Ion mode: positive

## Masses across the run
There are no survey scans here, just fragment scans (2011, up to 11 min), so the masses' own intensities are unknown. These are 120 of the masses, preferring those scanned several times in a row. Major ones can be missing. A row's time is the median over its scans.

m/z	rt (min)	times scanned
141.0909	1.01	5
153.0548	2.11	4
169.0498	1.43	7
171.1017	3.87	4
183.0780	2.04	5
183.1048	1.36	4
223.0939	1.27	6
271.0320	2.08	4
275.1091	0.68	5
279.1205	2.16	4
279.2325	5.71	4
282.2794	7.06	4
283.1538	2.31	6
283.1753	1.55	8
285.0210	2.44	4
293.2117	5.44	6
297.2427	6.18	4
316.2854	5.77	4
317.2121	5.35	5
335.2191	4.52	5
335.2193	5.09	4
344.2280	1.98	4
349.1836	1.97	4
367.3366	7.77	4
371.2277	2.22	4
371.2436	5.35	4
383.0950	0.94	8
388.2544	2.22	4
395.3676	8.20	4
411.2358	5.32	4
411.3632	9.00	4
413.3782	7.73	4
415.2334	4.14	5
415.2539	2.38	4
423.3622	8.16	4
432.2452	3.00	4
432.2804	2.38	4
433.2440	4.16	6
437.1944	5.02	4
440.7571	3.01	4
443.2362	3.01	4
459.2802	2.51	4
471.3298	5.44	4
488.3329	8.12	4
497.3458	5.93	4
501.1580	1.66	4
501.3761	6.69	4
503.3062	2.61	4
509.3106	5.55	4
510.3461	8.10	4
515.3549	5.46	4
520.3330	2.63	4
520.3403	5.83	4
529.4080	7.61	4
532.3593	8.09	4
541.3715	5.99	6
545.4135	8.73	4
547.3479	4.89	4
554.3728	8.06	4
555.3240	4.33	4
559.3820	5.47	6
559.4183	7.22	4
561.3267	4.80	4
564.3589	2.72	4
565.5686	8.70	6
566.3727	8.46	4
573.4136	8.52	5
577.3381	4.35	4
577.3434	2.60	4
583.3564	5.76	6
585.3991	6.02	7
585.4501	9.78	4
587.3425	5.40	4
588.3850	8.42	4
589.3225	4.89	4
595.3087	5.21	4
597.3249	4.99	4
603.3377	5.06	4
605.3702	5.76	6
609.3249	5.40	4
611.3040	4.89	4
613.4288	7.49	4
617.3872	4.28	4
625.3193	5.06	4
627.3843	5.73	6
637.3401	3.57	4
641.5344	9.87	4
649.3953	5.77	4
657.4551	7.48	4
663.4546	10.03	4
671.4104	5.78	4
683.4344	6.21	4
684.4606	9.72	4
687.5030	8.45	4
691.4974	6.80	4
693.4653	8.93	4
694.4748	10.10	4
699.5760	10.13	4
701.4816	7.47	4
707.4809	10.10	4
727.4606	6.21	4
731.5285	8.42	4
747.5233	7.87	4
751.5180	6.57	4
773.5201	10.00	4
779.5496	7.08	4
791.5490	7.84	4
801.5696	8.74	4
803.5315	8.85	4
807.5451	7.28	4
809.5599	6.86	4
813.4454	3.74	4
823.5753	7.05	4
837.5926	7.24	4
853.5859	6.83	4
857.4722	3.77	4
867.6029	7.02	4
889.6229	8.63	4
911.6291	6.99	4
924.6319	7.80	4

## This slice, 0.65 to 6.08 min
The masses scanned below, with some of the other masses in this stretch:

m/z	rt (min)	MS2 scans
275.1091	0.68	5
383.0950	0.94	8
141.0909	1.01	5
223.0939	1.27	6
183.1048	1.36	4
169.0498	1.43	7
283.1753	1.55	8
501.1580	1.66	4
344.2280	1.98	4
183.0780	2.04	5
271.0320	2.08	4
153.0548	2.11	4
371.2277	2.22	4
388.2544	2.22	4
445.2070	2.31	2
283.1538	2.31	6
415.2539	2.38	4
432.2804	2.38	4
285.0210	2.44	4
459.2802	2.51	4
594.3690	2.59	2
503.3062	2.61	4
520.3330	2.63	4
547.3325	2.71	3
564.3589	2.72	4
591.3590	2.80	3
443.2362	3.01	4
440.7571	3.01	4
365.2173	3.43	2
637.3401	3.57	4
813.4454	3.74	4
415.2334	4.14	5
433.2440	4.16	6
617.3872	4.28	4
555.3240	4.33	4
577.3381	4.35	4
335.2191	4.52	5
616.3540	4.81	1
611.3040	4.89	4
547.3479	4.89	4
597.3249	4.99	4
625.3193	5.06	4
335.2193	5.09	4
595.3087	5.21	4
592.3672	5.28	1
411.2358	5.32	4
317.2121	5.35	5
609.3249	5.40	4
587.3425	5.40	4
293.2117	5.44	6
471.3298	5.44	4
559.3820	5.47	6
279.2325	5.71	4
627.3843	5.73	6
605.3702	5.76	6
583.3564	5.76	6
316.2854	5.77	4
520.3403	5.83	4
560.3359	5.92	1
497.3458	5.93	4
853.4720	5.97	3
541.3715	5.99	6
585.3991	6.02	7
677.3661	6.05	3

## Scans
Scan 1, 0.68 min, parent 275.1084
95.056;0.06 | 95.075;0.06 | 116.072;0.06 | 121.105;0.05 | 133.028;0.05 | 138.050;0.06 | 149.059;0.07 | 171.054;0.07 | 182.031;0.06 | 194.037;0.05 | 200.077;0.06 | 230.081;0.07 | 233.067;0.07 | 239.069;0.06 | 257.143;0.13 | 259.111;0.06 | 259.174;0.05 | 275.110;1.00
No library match. No confident formula. Precursor loses C2H5NO2 to 200.077.

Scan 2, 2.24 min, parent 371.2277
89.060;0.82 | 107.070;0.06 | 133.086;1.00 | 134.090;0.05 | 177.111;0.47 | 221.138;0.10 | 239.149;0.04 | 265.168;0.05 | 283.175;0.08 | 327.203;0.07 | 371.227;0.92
The ion is C16H35O9+. Confidence 0.99.

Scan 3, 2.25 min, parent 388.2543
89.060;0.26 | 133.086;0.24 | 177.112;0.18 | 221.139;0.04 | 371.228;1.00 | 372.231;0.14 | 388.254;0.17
Best structure, with high confidence: Octaethylene glycol, OCCOCCOCCOCCOCCOCCOCCOCCO (C16H34O9, [M+NH4]+). Confidence 0.91.
Chance of each structure for C16H34O9 [M+NH4]+:
0.91 Octaethylene glycol, OCCOCCOCCOCCOCCOCCOCCOCCO
0.09 none of these

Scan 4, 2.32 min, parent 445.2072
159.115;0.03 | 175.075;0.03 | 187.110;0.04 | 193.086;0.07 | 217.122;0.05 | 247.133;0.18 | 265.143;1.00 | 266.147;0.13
Assigned product ions: 265.143 C15H21O4+, 247.133 C15H19O3+, 217.122 C14H17O2+, 193.086 C11H13O3+. [M+H]+ of C21H32O10; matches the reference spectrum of CC(C=CC1(O)C2(C)COC1(C)CC(OC1OC(CO)C(O)C(O)C1O)C2)=CC(=O)O. No standard was run, so an isomer is possible.

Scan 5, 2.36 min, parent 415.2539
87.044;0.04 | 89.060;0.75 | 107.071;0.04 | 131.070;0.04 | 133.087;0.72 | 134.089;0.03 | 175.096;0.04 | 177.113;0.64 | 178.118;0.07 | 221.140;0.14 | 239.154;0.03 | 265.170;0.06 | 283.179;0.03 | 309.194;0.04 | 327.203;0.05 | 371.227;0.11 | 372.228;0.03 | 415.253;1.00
[M+H]+ of Nonaethylene glycol (C18H38O10); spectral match. C(COCCOCCOCCO)OCCOCCOCCOCCOCCO

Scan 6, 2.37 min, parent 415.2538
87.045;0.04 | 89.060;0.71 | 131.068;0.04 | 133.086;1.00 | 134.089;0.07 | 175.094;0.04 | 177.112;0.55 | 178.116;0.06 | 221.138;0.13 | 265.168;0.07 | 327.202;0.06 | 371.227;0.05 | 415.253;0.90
[M+H]+ of Nonaethylene glycol (C18H38O10); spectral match. OCCOCCOCCOCCOCCOCCOCCOCCOCCO Regioisomers cannot be ruled out by MS2.

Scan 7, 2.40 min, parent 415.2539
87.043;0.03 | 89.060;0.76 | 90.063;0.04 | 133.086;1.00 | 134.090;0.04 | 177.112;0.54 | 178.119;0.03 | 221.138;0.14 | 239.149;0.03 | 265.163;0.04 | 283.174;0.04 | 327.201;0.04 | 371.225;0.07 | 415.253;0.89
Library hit: Nonaethylene glycol; C18H38O10; [M+H]+; OCCOCCOCCOCCOCCOCCOCCOCCOCCO. A positional isomer or stereoisomer could give the same spectrum.

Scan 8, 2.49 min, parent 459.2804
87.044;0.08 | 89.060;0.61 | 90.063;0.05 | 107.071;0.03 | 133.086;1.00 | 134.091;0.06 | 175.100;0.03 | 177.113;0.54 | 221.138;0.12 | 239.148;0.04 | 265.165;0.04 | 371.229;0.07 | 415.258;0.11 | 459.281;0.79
Peaks explained: 133.086 C6H13O3+, 89.060 C4H9O2+. [M+H]+ of decaethylene glycol (C20H42O11); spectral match. OCCOCCOCCOCCOCCOCCOCCOCCOCCOCCO

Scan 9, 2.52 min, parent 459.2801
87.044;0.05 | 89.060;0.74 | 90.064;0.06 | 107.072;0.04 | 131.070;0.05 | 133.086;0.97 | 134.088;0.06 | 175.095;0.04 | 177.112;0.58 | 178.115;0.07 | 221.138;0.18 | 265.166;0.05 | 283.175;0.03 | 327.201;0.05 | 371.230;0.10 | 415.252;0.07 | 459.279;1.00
Peaks explained: 177.112 C8H17O4+, 133.086 C6H13O3+, 89.060 C4H9O2+. C20H42O11, seen as [M+H]+. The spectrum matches decaethylene glycol, OCCOCCOCCOCCOCCOCCOCCOCCOCCOCCO (MSI level 2).

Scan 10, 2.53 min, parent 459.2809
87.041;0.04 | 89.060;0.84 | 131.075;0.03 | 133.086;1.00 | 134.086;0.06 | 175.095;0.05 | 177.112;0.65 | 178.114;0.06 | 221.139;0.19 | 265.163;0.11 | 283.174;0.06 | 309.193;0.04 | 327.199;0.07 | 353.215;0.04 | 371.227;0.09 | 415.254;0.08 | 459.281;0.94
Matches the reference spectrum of decaethylene glycol. Formula C20H42O11, ion [M+H]+, structure C(COCCOCCOCCO)OCCOCCOCCOCCOCCOCCO. Isomers are not excluded.

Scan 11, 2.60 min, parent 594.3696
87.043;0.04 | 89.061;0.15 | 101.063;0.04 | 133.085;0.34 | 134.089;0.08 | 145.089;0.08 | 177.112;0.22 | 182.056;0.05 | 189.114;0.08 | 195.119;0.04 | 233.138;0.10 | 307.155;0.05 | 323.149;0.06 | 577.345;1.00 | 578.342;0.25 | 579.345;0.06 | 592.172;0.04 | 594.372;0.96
Fragment formulas: 578.342 C28H49N3NaO8+, 577.345 C29H50N2NaO8+, 323.149 C17H23O6+, 233.138 C11H21O5+. Level 4: C29H53N3O8 | [M+Na]+.

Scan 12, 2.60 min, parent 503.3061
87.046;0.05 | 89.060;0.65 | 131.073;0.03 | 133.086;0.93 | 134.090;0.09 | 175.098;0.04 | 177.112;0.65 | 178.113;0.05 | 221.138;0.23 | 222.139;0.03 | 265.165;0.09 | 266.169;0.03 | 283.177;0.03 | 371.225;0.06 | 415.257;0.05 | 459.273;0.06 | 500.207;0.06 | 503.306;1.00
Fragment formulas: 221.138 C10H21O5+, 177.112 C8H17O4+, 133.086 C6H13O3+, 89.060 C4H9O2+. Best structure, with high confidence: undecaethylene glycol, OCCOCCOCCOCCOCCOCCOCCOCCOCCOCCOCCO (C22H46O12, [M+H]+). Confidence 0.94. Likely class: Organooxygen compounds.
Chance of each structure for C22H46O12 [M+H]+:
0.94 undecaethylene glycol, OCCOCCOCCOCCOCCOCCOCCOCCOCCOCCOCCO
0.06 none of these

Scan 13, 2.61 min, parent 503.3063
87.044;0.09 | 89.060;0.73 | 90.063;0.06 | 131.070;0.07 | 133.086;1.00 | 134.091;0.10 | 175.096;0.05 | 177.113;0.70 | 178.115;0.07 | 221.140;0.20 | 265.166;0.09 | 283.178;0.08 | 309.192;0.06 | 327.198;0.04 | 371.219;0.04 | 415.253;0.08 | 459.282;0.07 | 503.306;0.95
Peaks explained: 177.113 C8H17O4+, 133.086 C6H13O3+, 89.060 C4H9O2+. Neutral formula C22H46O12 ([M+H]+); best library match undecaethylene glycol, SMILES OCCOCCOCCOCCOCCOCCOCCOCCOCCOCCOCCO.

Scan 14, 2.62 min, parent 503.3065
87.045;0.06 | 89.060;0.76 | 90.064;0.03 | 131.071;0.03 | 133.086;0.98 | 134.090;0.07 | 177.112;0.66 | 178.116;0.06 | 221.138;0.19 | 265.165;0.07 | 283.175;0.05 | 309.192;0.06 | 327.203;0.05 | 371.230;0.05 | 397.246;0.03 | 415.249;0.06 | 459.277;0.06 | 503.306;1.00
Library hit: undecaethylene glycol; C22H46O12; [M+H]+; OCCOCCOCCOCCOCCOCCOCCOCCOCCOCCOCCO.

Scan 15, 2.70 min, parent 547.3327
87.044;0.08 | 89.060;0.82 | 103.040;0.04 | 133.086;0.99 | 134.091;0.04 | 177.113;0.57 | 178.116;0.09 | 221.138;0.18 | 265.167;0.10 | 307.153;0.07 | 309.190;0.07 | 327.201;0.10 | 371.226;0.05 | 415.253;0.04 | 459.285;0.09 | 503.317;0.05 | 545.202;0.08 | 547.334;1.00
Assigned product ions: 133.086 C6H13O3+, 89.060 C4H9O2+. The ion is C24H51O13+. Confidence 0.99.

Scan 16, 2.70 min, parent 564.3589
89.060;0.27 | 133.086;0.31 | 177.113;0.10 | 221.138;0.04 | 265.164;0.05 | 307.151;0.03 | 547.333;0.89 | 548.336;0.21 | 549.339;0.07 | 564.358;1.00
Fragment formulas: 547.333 C24H51O13+, 177.113 C8H17O4+, 133.086 C6H13O3+, 89.060 C4H9O2+. Best structure, with high confidence: dodecaethylene glycol, OCCOCCOCCOCCOCCOCCOCCOCCOCCOCCOCCOCCO (C24H50O13, [M+NH4]+). Confidence 0.95. Likely class: Organooxygen compounds.
Chance of each structure for C24H50O13 [M+NH4]+:
0.95 dodecaethylene glycol, OCCOCCOCCOCCOCCOCCOCCOCCOCCOCCOCCOCCO
0.05 none of these

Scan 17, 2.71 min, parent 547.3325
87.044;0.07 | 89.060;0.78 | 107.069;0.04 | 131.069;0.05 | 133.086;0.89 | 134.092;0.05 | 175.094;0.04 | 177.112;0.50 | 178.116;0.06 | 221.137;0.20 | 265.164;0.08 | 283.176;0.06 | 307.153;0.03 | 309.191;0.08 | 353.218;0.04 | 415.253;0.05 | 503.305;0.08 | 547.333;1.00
Comes out with scan 16, and together they fit one molecule, C24H50O13, as [M+NH4]+ there and [M+H]+ here. That would make the ion C24H51O13+.

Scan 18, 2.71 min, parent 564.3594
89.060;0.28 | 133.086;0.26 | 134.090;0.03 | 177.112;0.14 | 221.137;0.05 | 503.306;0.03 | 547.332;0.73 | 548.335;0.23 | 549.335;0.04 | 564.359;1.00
The precursor loses H3N (ammonia) to 547.332. Formula C24H50O13, ion [M+NH4]+. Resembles dodecaethylene glycol (O(CCOCCOCCO)CCOCCOCCOCCOCCOCCOCCOCCOCCO) but not peak for peak; possibly an isomer.

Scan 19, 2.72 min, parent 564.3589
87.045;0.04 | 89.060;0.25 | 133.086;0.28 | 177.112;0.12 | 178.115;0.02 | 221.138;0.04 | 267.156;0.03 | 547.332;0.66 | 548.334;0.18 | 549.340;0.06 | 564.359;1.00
Assigned product ions: 547.332 C24H51O13+, 133.086 C6H13O3+. Best structure, with high confidence: dodecaethylene glycol, OCCOCCOCCOCCOCCOCCOCCOCCOCCOCCOCCOCCO (C24H50O13, [M+NH4]+). Confidence 0.95.
Chance of each structure for C24H50O13 [M+NH4]+:
0.95 dodecaethylene glycol, OCCOCCOCCOCCOCCOCCOCCOCCOCCOCCOCCOCCO
0.05 none of these

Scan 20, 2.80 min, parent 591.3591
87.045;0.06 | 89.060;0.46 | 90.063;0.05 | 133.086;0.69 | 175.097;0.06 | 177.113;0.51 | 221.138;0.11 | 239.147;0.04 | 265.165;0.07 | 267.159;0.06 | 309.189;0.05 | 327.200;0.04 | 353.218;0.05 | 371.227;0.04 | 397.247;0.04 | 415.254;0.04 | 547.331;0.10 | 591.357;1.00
Assigned product ions: 177.113 C8H17O4+, 133.086 C6H13O3+. Best structure, with high confidence: HO-PEG13-OH, OCCOCCOCCOCCOCCOCCOCCOCCOCCOCCOCCOCCOCCO (C26H54O14, [M+H]+). Confidence 0.92. Likely class: Organooxygen compounds.
Chance of each structure for C26H54O14 [M+H]+:
0.92 HO-PEG13-OH, OCCOCCOCCOCCOCCOCCOCCOCCOCCOCCOCCOCCOCCO
0.08 none of these

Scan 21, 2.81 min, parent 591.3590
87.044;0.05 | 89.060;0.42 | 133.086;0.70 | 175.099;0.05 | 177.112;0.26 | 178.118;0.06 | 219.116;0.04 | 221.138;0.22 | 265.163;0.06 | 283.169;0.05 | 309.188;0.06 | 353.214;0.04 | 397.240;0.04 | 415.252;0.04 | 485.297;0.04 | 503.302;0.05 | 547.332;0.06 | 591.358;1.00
The ion is C26H55O14+. Confidence 1.00. Likely class: Organooxygen compounds.

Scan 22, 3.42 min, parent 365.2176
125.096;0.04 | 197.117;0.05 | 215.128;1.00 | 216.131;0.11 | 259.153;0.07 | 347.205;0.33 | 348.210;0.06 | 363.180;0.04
The ion is C17H33O8+. Another ion of the same compound would help confirm this. Confidence 0.93.

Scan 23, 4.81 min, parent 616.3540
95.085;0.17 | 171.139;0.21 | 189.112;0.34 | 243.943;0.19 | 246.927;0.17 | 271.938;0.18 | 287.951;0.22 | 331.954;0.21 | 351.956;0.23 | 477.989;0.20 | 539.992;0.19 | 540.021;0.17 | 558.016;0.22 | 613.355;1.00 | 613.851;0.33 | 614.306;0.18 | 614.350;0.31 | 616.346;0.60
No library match. No confident formula. Low-mass fragments fit 95.085 C7H11+.

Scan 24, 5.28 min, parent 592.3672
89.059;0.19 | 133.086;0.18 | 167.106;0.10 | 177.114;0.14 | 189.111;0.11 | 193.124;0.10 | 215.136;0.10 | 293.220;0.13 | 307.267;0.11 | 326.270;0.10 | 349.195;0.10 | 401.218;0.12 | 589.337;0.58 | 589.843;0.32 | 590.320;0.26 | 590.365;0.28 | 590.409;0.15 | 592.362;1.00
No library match. No confident formula. Low-mass fragments fit 133.086 C6H13O3+, 89.059 C4H9O2+. Commonly read as 133.086 (polyethylene glycol unit), 89.059 (polyethylene glycol unit), though other structures fit.

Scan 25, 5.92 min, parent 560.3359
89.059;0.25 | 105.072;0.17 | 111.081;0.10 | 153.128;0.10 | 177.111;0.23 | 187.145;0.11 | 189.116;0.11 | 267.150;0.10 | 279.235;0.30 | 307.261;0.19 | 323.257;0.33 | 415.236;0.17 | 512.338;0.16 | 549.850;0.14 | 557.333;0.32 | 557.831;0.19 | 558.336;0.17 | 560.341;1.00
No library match. No confident formula. Low-mass fragments fit 111.081 C7H11O+, 89.059 C4H9O2+. Commonly read as 89.059 (polyethylene glycol unit), though other structures fit.

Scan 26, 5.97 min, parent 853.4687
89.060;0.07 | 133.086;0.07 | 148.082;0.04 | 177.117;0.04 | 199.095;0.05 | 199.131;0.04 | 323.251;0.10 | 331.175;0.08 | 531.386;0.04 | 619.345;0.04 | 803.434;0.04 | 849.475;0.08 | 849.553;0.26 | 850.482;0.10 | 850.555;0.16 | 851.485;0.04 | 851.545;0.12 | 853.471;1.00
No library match. No confident formula. Low-mass fragments fit 133.086 C6H13O3+, 89.060 C4H9O2+. Commonly read as 133.086 (polyethylene glycol unit), 89.060 (polyethylene glycol unit), though other structures fit.

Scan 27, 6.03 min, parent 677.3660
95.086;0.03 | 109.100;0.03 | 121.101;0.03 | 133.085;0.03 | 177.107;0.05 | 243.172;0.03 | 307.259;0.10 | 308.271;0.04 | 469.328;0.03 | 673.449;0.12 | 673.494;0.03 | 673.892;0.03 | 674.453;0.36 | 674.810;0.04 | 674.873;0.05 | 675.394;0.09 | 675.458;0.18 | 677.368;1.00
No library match. No confident formula. Low-mass fragments fit 121.101 C9H13+, 109.100 C8H13+, 95.086 C7H11+.

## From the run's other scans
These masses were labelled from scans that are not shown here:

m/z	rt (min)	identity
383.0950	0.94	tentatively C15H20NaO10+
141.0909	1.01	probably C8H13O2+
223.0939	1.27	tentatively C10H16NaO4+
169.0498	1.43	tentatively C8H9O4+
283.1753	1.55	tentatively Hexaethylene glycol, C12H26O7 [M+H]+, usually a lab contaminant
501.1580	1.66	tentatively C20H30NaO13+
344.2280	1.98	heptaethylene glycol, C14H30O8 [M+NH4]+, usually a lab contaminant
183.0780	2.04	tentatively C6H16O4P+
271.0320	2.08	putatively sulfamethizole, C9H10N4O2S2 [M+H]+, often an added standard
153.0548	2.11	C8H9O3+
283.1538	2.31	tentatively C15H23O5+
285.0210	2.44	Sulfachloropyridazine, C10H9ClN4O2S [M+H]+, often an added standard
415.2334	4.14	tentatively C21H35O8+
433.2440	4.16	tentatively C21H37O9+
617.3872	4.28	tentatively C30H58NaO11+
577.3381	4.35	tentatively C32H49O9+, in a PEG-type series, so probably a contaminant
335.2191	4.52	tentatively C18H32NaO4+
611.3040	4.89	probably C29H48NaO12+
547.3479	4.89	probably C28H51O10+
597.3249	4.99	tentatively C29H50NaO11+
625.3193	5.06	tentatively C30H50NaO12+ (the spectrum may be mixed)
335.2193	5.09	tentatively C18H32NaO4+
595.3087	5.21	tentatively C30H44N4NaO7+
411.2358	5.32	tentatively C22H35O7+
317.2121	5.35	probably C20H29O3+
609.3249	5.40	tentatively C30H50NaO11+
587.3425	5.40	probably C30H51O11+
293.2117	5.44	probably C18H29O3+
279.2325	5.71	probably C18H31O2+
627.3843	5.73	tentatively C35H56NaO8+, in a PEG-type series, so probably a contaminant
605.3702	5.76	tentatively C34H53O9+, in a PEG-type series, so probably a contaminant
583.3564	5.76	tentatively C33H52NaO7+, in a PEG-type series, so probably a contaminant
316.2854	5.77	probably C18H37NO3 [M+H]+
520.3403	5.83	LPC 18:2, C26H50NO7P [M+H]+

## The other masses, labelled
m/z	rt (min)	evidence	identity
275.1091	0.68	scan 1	no label
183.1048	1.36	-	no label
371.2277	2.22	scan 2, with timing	probably [M+H]+ of the molecule that gives 388.2544 (Octaethylene glycol), usually a lab contaminant
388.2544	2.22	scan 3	Octaethylene glycol, C16H34O9 [M+NH4]+, usually a lab contaminant
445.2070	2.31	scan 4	putatively CC(C=CC1(O)C2(C)COC1(C)CC(OC1OC(CO)C(O)C(O)C1O)C2)=CC(=O)O or an isomer, C21H32O10 [M+H]+
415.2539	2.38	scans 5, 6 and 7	putatively Nonaethylene glycol, C18H38O10 [M+H]+, usually a lab contaminant
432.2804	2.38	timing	probably [M+NH4]+ of the molecule that gives 415.2539 (putatively Nonaethylene glycol), usually a lab contaminant
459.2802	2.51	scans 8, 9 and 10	putatively decaethylene glycol, C20H42O11 [M+H]+, usually a lab contaminant
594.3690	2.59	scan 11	probably C29H53N3O8 [M+Na]+
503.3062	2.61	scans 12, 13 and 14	undecaethylene glycol, C22H46O12 [M+H]+, usually a lab contaminant
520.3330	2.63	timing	probably [M+NH4]+ of the molecule that gives 503.3062 (undecaethylene glycol), usually a lab contaminant
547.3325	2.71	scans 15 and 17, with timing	probably [M+H]+ of the molecule that gives 564.3589 (dodecaethylene glycol), usually a lab contaminant
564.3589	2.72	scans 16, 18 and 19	dodecaethylene glycol, C24H50O13 [M+NH4]+, usually a lab contaminant
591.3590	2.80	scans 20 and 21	HO-PEG13-OH, C26H54O14 [M+H]+, usually a lab contaminant
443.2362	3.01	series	likely an ethoxylated polymer, in a series with steps of C2H4O
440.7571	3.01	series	likely an ethoxylated polymer, in a series with steps of C2H4O
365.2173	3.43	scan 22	probably C17H33O8+, in a PEG-type series, so probably a contaminant
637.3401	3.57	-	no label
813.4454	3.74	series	likely an ethoxylated polymer, in a series with steps of C2H4O
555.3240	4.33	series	likely an ethoxylated polymer, in a series with steps of C2H4O
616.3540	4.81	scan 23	no label
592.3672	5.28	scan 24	no label
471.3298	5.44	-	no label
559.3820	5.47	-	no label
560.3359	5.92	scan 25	no label
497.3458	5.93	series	likely an ethoxylated polymer, in a series with steps of C2H4O
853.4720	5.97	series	likely an ethoxylated polymer, in a series with steps of C2H4O
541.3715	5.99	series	likely an ethoxylated polymer, in a series with steps of C2H4O
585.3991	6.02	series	likely an ethoxylated polymer, in a series with steps of C2H4O
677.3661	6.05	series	likely an ethoxylated polymer, in a series with steps of C2H4O

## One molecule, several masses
- At 2.22 min, 2 masses probably come from one molecule, Octaethylene glycol (C16H34O9), usually a lab contaminant: 388.2544 [M+NH4]+ and 371.2277 [M+H]+.
- At 2.38 min, 2 masses probably come from one molecule, putatively Nonaethylene glycol (C18H38O10), usually a lab contaminant: 415.2539 [M+H]+ and 432.2804 [M+NH4]+.
- At 2.61 min, 2 masses probably come from one molecule, undecaethylene glycol (C22H46O12), usually a lab contaminant: 503.3062 [M+H]+ and 520.3330 [M+NH4]+.
- At 2.72 min, 2 masses probably come from one molecule, dodecaethylene glycol (C24H50O13), usually a lab contaminant: 564.3589 [M+NH4]+ and 547.3325 [M+H]+.